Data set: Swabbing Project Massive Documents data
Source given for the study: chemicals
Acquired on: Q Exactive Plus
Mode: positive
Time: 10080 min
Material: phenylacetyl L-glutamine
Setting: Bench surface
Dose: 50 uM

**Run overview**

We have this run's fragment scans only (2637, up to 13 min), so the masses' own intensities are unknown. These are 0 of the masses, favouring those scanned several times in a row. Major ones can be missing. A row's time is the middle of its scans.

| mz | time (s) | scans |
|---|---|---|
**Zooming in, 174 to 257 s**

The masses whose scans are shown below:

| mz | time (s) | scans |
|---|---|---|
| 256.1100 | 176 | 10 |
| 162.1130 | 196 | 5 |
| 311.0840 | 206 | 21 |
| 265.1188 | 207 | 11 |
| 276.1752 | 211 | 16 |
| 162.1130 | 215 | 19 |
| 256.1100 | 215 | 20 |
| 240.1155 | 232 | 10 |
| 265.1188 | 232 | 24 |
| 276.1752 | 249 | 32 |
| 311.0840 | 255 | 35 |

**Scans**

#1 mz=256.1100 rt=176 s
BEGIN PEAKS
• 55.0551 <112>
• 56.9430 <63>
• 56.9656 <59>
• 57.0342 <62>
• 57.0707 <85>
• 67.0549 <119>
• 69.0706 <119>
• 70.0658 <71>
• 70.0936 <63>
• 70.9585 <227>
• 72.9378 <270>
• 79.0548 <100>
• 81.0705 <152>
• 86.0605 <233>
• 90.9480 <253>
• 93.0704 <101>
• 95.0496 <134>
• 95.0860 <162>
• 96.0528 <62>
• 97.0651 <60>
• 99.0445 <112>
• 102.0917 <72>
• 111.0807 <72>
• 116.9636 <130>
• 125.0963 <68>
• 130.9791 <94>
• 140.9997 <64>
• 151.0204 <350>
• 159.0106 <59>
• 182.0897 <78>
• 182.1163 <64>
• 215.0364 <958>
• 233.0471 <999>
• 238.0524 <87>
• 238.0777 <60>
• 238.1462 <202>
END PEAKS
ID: Probably not a sample metabolite as such: iron adduct ion, FeC10H25O2Na+. (p = 0.64)

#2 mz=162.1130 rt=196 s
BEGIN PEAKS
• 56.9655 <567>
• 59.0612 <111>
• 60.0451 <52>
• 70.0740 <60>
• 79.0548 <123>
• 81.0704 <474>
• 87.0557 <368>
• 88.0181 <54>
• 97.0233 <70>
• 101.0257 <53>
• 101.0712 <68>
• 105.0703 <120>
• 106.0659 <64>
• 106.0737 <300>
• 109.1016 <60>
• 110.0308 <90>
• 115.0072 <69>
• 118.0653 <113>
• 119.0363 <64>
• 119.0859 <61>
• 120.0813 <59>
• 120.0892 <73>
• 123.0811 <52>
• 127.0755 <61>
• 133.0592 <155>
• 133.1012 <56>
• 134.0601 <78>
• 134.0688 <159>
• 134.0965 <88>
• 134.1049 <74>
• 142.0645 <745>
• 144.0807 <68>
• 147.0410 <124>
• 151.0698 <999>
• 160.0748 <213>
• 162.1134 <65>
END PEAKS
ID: Tentative composition C7H16NO3+. Much of the strong signal is not assigned to this ion.

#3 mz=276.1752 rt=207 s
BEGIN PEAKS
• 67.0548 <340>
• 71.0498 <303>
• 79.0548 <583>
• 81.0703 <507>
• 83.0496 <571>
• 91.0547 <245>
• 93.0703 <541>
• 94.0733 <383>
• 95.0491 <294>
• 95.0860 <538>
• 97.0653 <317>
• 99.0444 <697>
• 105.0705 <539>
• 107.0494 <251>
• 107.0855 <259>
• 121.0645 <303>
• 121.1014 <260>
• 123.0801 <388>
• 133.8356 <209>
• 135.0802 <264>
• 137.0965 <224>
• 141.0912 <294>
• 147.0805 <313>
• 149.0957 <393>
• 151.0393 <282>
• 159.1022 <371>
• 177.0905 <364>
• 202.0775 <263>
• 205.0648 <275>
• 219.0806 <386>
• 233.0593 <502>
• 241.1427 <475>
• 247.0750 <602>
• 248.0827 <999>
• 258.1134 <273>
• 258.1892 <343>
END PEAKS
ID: Tentative composition C20H22N+. The call may need more than this one scan.

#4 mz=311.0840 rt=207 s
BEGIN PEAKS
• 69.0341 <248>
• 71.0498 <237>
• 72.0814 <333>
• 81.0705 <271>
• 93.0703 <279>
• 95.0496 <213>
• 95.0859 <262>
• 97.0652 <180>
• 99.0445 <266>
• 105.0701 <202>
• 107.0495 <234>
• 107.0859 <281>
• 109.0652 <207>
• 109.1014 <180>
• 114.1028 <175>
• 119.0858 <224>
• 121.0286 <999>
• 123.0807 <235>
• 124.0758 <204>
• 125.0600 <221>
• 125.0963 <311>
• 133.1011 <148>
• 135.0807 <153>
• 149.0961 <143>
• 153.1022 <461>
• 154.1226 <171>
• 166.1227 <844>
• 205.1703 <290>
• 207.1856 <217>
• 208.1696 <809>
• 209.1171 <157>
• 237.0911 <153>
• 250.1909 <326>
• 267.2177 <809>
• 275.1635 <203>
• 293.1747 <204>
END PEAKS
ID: Small ions: 119.0858 C9H11+, 109.1014 C8H13+, 107.0859 C8H11+, 105.0701 C8H9+, 95.0859 C7H11+, 93.0703 C7H9+, 81.0705 C6H9+, 72.0814 C4H10N+, 71.0498 C4H7O+, 69.0341 C4H5O+. Formula: undetermined. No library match.

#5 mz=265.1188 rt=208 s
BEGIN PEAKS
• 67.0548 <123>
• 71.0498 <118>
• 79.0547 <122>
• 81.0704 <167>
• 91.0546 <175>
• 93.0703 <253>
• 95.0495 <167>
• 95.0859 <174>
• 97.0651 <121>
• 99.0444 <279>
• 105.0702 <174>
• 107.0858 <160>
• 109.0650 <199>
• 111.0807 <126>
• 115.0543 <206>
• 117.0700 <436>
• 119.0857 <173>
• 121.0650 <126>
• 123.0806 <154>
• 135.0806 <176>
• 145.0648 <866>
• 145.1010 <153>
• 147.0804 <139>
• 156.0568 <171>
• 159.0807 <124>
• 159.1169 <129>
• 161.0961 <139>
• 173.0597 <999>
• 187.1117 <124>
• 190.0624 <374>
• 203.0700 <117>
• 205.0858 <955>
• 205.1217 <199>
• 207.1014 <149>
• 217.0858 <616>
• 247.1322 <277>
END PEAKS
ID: Tentative composition C13H17N2O4+. (p = 0.60).
Peaks: 207.1014: C12H15O3+ (loss of CH2N2O) | 205.0858: C12H13O3+ (loss of CH4N2O) | 203.0700: C12H11O3+ (loss of CH6N2O) | 190.0624: C11H10O3+• | 173.0597: C11H9O2+ (loss of C2H8N2O2) | 161.0961: C11H13O+ | 159.1169: C12H15+ | 159.0807: C11H11O+ | 156.0568: C11H8O+• | 147.0804: C10H11O+ | 145.1010: C11H13+ | 145.0648: C10H9O+ | 135.0806: C9H11O+ | 123.0806: C8H11O+ | 121.0650: C8H9O+ | 119.0857: C9H11+ | 117.0700: C9H9+ | 115.0543: C9H7+ | 111.0807: C7H11O+ | 109.0650: C7H9O+ | 107.0858: C8H11+ | 105.0702: C8H9+ | 99.0444: C5H7O2+ | 97.0651: C6H9O+ | 95.0859: C7H11+ | 95.0495: C6H7O+ | 93.0703: C7H9+ | 91.0546: C7H7+ | 81.0704: C6H9+ | 79.0547: C6H7+ | 71.0498: C4H7O+ | 67.0548: C5H7+

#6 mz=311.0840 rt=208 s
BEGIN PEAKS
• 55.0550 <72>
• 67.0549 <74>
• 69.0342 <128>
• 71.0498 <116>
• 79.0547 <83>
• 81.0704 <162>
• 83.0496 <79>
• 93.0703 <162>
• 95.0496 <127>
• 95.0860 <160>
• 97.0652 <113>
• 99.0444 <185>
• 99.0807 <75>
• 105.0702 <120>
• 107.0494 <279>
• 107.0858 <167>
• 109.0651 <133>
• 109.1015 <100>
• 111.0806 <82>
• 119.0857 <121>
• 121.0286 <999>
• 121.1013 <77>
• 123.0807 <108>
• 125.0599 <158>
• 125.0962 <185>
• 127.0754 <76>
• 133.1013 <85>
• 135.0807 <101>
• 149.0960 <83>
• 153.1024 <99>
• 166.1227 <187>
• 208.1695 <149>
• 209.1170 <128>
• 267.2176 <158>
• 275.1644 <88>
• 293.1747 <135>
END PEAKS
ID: Small ions: 119.0857 C9H11+, 109.1015 C8H13+, 107.0858 C8H11+, 105.0702 C8H9+, 95.0860 C7H11+, 93.0703 C7H9+, 81.0704 C6H9+, 79.0547 C6H7+, 71.0498 C4H7O+, 69.0342 C4H5O+, 67.0549 C5H7+, 55.0550 C4H7+. Ranked ion formulas (unconfirmed): C18H16O3P+, score 0.44; C19H16ClO2+, score 0.15. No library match.

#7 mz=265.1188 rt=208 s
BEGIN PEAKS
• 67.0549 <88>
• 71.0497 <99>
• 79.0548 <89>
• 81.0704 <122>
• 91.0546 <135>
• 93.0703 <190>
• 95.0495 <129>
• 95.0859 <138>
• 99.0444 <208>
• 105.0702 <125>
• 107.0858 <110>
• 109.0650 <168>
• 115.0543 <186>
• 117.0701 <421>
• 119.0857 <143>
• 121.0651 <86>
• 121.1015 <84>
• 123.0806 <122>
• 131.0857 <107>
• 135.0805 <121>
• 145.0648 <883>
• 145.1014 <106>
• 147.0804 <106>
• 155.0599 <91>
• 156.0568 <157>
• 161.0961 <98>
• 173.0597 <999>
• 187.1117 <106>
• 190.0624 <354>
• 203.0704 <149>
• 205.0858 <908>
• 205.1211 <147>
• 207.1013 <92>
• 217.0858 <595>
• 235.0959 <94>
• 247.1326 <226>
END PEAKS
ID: Tentative composition C13H17N2O4+. (p = 0.60).
Peaks: 207.1013: C12H15O3+ (loss of CH2N2O) | 205.0858: C12H13O3+ (loss of CH4N2O) | 203.0704: C12H11O3+ (loss of CH6N2O) | 190.0624: C11H10O3+• | 173.0597: C11H9O2+ (loss of C2H8N2O2) | 161.0961: C11H13O+ | 156.0568: C11H8O+• | 155.0599: C10H7N2+ | 147.0804: C10H11O+ | 145.1014: C11H13+ | 145.0648: C10H9O+ | 135.0805: C9H11O+ | 131.0857: C10H11+ | 123.0806: C8H11O+ | 121.1015: C9H13+ | 121.0651: C8H9O+ | 119.0857: C9H11+ | 117.0701: C9H9+ | 115.0543: C9H7+ | 109.0650: C7H9O+ | 107.0858: C8H11+ | 105.0702: C8H9+ | 99.0444: C5H7O2+ | 95.0859: C7H11+ | 95.0495: C6H7O+ | 93.0703: C7H9+ | 91.0546: C7H7+ | 81.0704: C6H9+ | 79.0548: C6H7+ | 71.0497: C4H7O+ | 67.0549: C5H7+

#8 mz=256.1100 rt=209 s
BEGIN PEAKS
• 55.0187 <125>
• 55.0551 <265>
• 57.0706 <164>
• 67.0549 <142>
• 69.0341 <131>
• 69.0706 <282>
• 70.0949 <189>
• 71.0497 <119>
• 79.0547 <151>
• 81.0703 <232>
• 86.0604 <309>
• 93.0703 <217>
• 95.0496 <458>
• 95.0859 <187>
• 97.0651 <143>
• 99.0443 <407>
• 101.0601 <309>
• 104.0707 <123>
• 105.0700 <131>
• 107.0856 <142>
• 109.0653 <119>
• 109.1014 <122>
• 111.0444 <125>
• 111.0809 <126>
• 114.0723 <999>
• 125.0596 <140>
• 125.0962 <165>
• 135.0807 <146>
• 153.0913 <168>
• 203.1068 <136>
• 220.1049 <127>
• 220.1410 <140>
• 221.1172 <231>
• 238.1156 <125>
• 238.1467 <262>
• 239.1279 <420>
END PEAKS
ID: Small ions: 109.1014 C8H13+, 107.0856 C8H11+, 105.0700 C8H9+, 104.0707 C4H10NO2+, 95.0859 C7H11+, 93.0703 C7H9+, 86.0604 C4H8NO+, 81.0703 C6H9+, 79.0547 C6H7+, 71.0497 C4H7O+, 69.0706 C5H9+, 69.0341 C4H5O+, 67.0549 C5H7+, 57.0706 C4H9+, 55.0551 C4H7+, 55.0187 C3H3O+. Formula: undetermined. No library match.

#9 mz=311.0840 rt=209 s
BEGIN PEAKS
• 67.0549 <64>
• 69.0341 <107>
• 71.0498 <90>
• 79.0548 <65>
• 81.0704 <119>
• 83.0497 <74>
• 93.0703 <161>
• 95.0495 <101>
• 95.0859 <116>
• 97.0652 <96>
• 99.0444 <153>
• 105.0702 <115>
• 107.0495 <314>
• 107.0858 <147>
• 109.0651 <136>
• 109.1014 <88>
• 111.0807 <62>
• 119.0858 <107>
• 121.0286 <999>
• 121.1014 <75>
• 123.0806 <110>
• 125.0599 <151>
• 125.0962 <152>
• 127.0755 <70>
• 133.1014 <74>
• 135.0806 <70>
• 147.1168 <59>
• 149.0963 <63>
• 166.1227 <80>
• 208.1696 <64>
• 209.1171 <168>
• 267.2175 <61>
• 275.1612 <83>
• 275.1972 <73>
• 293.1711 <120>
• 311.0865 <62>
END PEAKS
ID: Ranked ion formulas (unconfirmed): C18H16O3P+, score 0.50; C19H16ClO2+, score 0.40. Top candidate: [M+H]+ of C18H15O3P. Assuming C18H16O3P+: peaks explained: 119.0858 C9H11+, 107.0858 C8H11+, 105.0702 C8H9+, 93.0703 C7H9+, 81.0704 C6H9+, 79.0548 C6H7+, 67.0549 C5H7+. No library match.

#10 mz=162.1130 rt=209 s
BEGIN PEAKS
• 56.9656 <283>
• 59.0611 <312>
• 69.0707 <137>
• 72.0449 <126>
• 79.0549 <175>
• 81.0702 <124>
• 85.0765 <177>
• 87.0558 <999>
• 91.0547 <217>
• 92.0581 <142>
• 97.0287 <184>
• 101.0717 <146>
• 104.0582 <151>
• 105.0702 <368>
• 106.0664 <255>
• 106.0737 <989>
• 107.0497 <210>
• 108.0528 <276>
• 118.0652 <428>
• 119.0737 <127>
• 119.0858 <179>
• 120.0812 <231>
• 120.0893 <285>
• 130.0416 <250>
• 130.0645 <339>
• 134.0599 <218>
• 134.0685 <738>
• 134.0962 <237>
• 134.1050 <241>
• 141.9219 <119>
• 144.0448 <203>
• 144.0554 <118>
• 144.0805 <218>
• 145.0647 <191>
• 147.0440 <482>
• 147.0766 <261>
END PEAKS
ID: The ion is C7H16NO3+. Much of the strong signal is not assigned to this ion.

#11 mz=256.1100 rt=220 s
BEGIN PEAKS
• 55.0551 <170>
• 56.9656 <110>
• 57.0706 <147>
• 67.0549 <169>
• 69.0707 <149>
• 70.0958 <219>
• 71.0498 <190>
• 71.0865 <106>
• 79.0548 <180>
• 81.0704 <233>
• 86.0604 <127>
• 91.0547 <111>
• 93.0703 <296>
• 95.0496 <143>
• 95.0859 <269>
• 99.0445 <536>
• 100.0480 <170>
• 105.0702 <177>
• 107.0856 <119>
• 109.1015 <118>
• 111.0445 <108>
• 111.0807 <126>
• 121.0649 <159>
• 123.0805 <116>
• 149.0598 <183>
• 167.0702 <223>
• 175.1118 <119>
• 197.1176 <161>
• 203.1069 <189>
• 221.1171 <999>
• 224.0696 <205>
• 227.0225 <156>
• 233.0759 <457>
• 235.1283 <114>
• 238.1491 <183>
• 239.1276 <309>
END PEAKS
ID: Small ions: 109.1015 C8H13+, 107.0856 C8H11+, 105.0702 C8H9+, 95.0859 C7H11+, 93.0703 C7H9+, 91.0547 C7H7+, 86.0604 C4H8NO+, 81.0704 C6H9+, 79.0548 C6H7+, 71.0865 C5H11+, 71.0498 C4H7O+, 69.0707 C5H9+, 67.0549 C5H7+, 57.0706 C4H9+, 55.0551 C4H7+. Formula: undetermined. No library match.

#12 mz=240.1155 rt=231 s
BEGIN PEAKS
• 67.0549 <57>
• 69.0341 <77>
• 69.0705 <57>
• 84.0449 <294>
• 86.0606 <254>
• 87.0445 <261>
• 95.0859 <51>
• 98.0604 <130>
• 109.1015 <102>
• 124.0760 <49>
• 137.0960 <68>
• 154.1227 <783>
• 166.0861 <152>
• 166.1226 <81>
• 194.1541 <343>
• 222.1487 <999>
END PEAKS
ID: Small ions: 109.1015 C8H13+, 95.0859 C7H11+, 86.0606 C4H8NO+, 84.0449 C4H6NO+, 69.0705 C5H9+, 69.0341 C4H5O+, 67.0549 C5H7+. Often a marker: 84.0449 (glutamate or glutamine fragment); isomers are possible. Formula: undetermined. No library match.

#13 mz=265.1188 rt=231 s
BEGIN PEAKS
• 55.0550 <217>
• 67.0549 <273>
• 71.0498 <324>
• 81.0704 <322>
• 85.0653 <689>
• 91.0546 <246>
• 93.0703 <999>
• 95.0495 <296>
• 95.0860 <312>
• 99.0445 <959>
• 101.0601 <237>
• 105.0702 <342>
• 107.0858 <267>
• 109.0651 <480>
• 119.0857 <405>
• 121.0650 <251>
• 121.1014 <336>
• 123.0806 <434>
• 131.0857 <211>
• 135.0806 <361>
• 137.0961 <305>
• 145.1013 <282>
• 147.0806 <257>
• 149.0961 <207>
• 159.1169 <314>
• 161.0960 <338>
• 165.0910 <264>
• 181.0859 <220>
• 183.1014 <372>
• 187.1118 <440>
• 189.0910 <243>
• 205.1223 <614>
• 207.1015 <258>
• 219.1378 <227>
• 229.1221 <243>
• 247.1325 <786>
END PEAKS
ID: [M+H]+ of C13H16N2O4, probably Phenylacetylglutamine, NC(=O)CCC(NC(=O)Cc1ccccc1)C(=O)O. (p = 0.75). Class: Carboxylic acids and derivatives. A better scan would help confirm this.
Ranked candidates for C13H16N2O4 [M+H]+: Phenylacetylglutamine, NC(=O)CCC(NC(=O)Cc1ccccc1)C(=O)O 75% | 2-amino-5-oxo-5-[(2-phenylacetyl)amino]pentanoic acid, NC(CCC(=O)NC(=O)Cc1ccccc1)C(=O)O 3% | none of these 22%
Peaks: 207.1015: C12H15O3+ (loss of CH2N2O) | 189.0910: C12H13O2+ (loss of CH4N2O2) | 183.1014: C10H15O3+ (loss of C3H2N2O) | 181.0859: C10H13O3+ (loss of C3H4N2O) | 165.0910: C10H13O2+ | 161.0960: C11H13O+ | 159.1169: C12H15+ | 149.0961: C10H13O+ | 147.0806: C10H11O+ | 145.1013: C11H13+ | 137.0961: C9H13O+ | 135.0806: C9H11O+ | 131.0857: C10H11+ | 123.0806: C8H11O+ | 121.1014: C9H13+ | 121.0650: C8H9O+ (piece *C(=O)Cc1ccccc1) | 119.0857: C9H11+ | 109.0651: C7H9O+ | 107.0858: C8H11+ | 105.0702: C8H9+ | 101.0601: C5H9O2+ | 99.0445: C5H7O2+ | 95.0860: C7H11+ | 95.0495: C6H7O+ | 93.0703: C7H9+ (piece *Cc1ccccc1) | 91.0546: C7H7+ benzyl/tropylium | 85.0653: C5H9O+ | 81.0704: C6H9+ | 71.0498: C4H7O+ | 67.0549: C5H7+ | 55.0550: C4H7+

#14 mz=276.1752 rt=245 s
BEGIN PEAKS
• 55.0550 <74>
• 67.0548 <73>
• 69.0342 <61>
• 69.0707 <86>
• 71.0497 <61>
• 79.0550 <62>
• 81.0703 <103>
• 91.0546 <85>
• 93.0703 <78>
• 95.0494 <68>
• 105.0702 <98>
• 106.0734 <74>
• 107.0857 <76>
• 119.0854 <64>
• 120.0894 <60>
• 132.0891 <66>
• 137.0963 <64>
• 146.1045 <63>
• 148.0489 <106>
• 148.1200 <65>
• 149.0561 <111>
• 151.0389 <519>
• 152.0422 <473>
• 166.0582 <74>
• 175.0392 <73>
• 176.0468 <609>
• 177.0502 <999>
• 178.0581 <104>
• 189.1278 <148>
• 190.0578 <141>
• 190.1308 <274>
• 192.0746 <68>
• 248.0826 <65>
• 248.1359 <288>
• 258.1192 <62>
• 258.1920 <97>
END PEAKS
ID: Tentative composition C20H22N+. A better scan would help confirm this. Much of the strong signal is not assigned to this ion.

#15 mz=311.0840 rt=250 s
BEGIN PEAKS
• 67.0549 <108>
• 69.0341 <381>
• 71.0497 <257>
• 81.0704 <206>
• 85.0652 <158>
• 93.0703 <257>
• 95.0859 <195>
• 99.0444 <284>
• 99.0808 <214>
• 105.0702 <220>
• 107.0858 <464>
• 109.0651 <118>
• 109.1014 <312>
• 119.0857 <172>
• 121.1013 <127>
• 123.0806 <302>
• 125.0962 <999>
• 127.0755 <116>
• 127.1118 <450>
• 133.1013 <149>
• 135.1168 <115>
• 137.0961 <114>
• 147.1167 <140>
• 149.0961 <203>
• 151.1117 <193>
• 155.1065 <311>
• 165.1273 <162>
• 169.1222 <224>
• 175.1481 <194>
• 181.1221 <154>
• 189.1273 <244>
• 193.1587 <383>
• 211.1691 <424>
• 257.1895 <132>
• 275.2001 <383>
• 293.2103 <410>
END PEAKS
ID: [M+H]+ of C12H14N4O4S; probably Sulfadimethoxine, COc1cc(NS(=O)(=O)c2ccc(N)cc2)nc(OC)n1 or a near isomer. A better scan would help confirm this. (p = 0.78).
Ranked candidates for C12H14N4O4S [M+H]+: Sulfadimethoxine, COc1cc(NS(=O)(=O)c2ccc(N)cc2)nc(OC)n1 35% | Sulfadoxine, COc1ncnc(NS(=O)(=O)c2ccc(N)cc2)c1OC 7% | sulphamoprine, COc1cc(OC)nc(NS(=O)(=O)c2ccc(N)cc2)n1 5% | none of these 53%
Peaks: 189.1273: C11H15N3+• | 181.1221: C9H15N3O+• | 165.1273: C9H15N3+• | 155.1065: C9H15O2+ | 151.1117: C10H15O+ | 149.0961: C10H13O+ | 137.0961: C9H13O+ | 135.1168: C10H15+ | 133.1013: C10H13+ | 127.0755: C7H11O2+ | 125.0962: C8H13O+ | 123.0806: C8H11O+ | 121.1013: C9H13+ | 119.0857: C9H11+ | 109.1014: C8H13+ | 109.0651: C7H9O+ | 107.0858: C8H11+ | 105.0702: C8H9+ | 99.0808: C6H11O+ | 99.0444: C5H7O2+ | 95.0859: C7H11+ | 93.0703: C7H9+ | 85.0652: C5H9O+ | 81.0704: C6H9+ | 71.0497: C4H7O+ | 69.0341: C4H5O+ | 67.0549: C5H7+

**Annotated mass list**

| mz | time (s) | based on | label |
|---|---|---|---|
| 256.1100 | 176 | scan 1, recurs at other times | probably an iron adduct ion (perhaps background, or a peak's tail) |
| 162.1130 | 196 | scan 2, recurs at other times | tentatively C7H16NO3+ (the spectrum may be mixed) (perhaps background, or a peak's tail) |
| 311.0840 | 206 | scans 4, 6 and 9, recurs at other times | unknown (perhaps background, or a peak's tail) |
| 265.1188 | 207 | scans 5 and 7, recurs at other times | tentatively C13H17N2O4+ (perhaps background, or a peak's tail) |
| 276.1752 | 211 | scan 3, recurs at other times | tentatively C20H22N+ (perhaps background, or a peak's tail) |
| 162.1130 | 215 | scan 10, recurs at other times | probably C7H16NO3+ (the spectrum may be mixed) (perhaps background, or a peak's tail) |
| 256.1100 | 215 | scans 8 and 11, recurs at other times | unknown (perhaps background, or a peak's tail) |
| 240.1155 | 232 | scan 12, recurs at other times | unknown (perhaps background, or a peak's tail) |
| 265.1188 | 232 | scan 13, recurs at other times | likely Phenylacetylglutamine, C13H16N2O4 [M+H]+ (perhaps background, or a peak's tail) |
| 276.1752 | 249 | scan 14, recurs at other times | tentatively C20H22N+ (the spectrum may be mixed) (perhaps background, or a peak's tail) |
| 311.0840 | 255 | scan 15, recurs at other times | likely Sulfadimethoxine or an isomer, C12H14N4O4S [M+H]+, often an added standard (perhaps background, or a peak's tail) |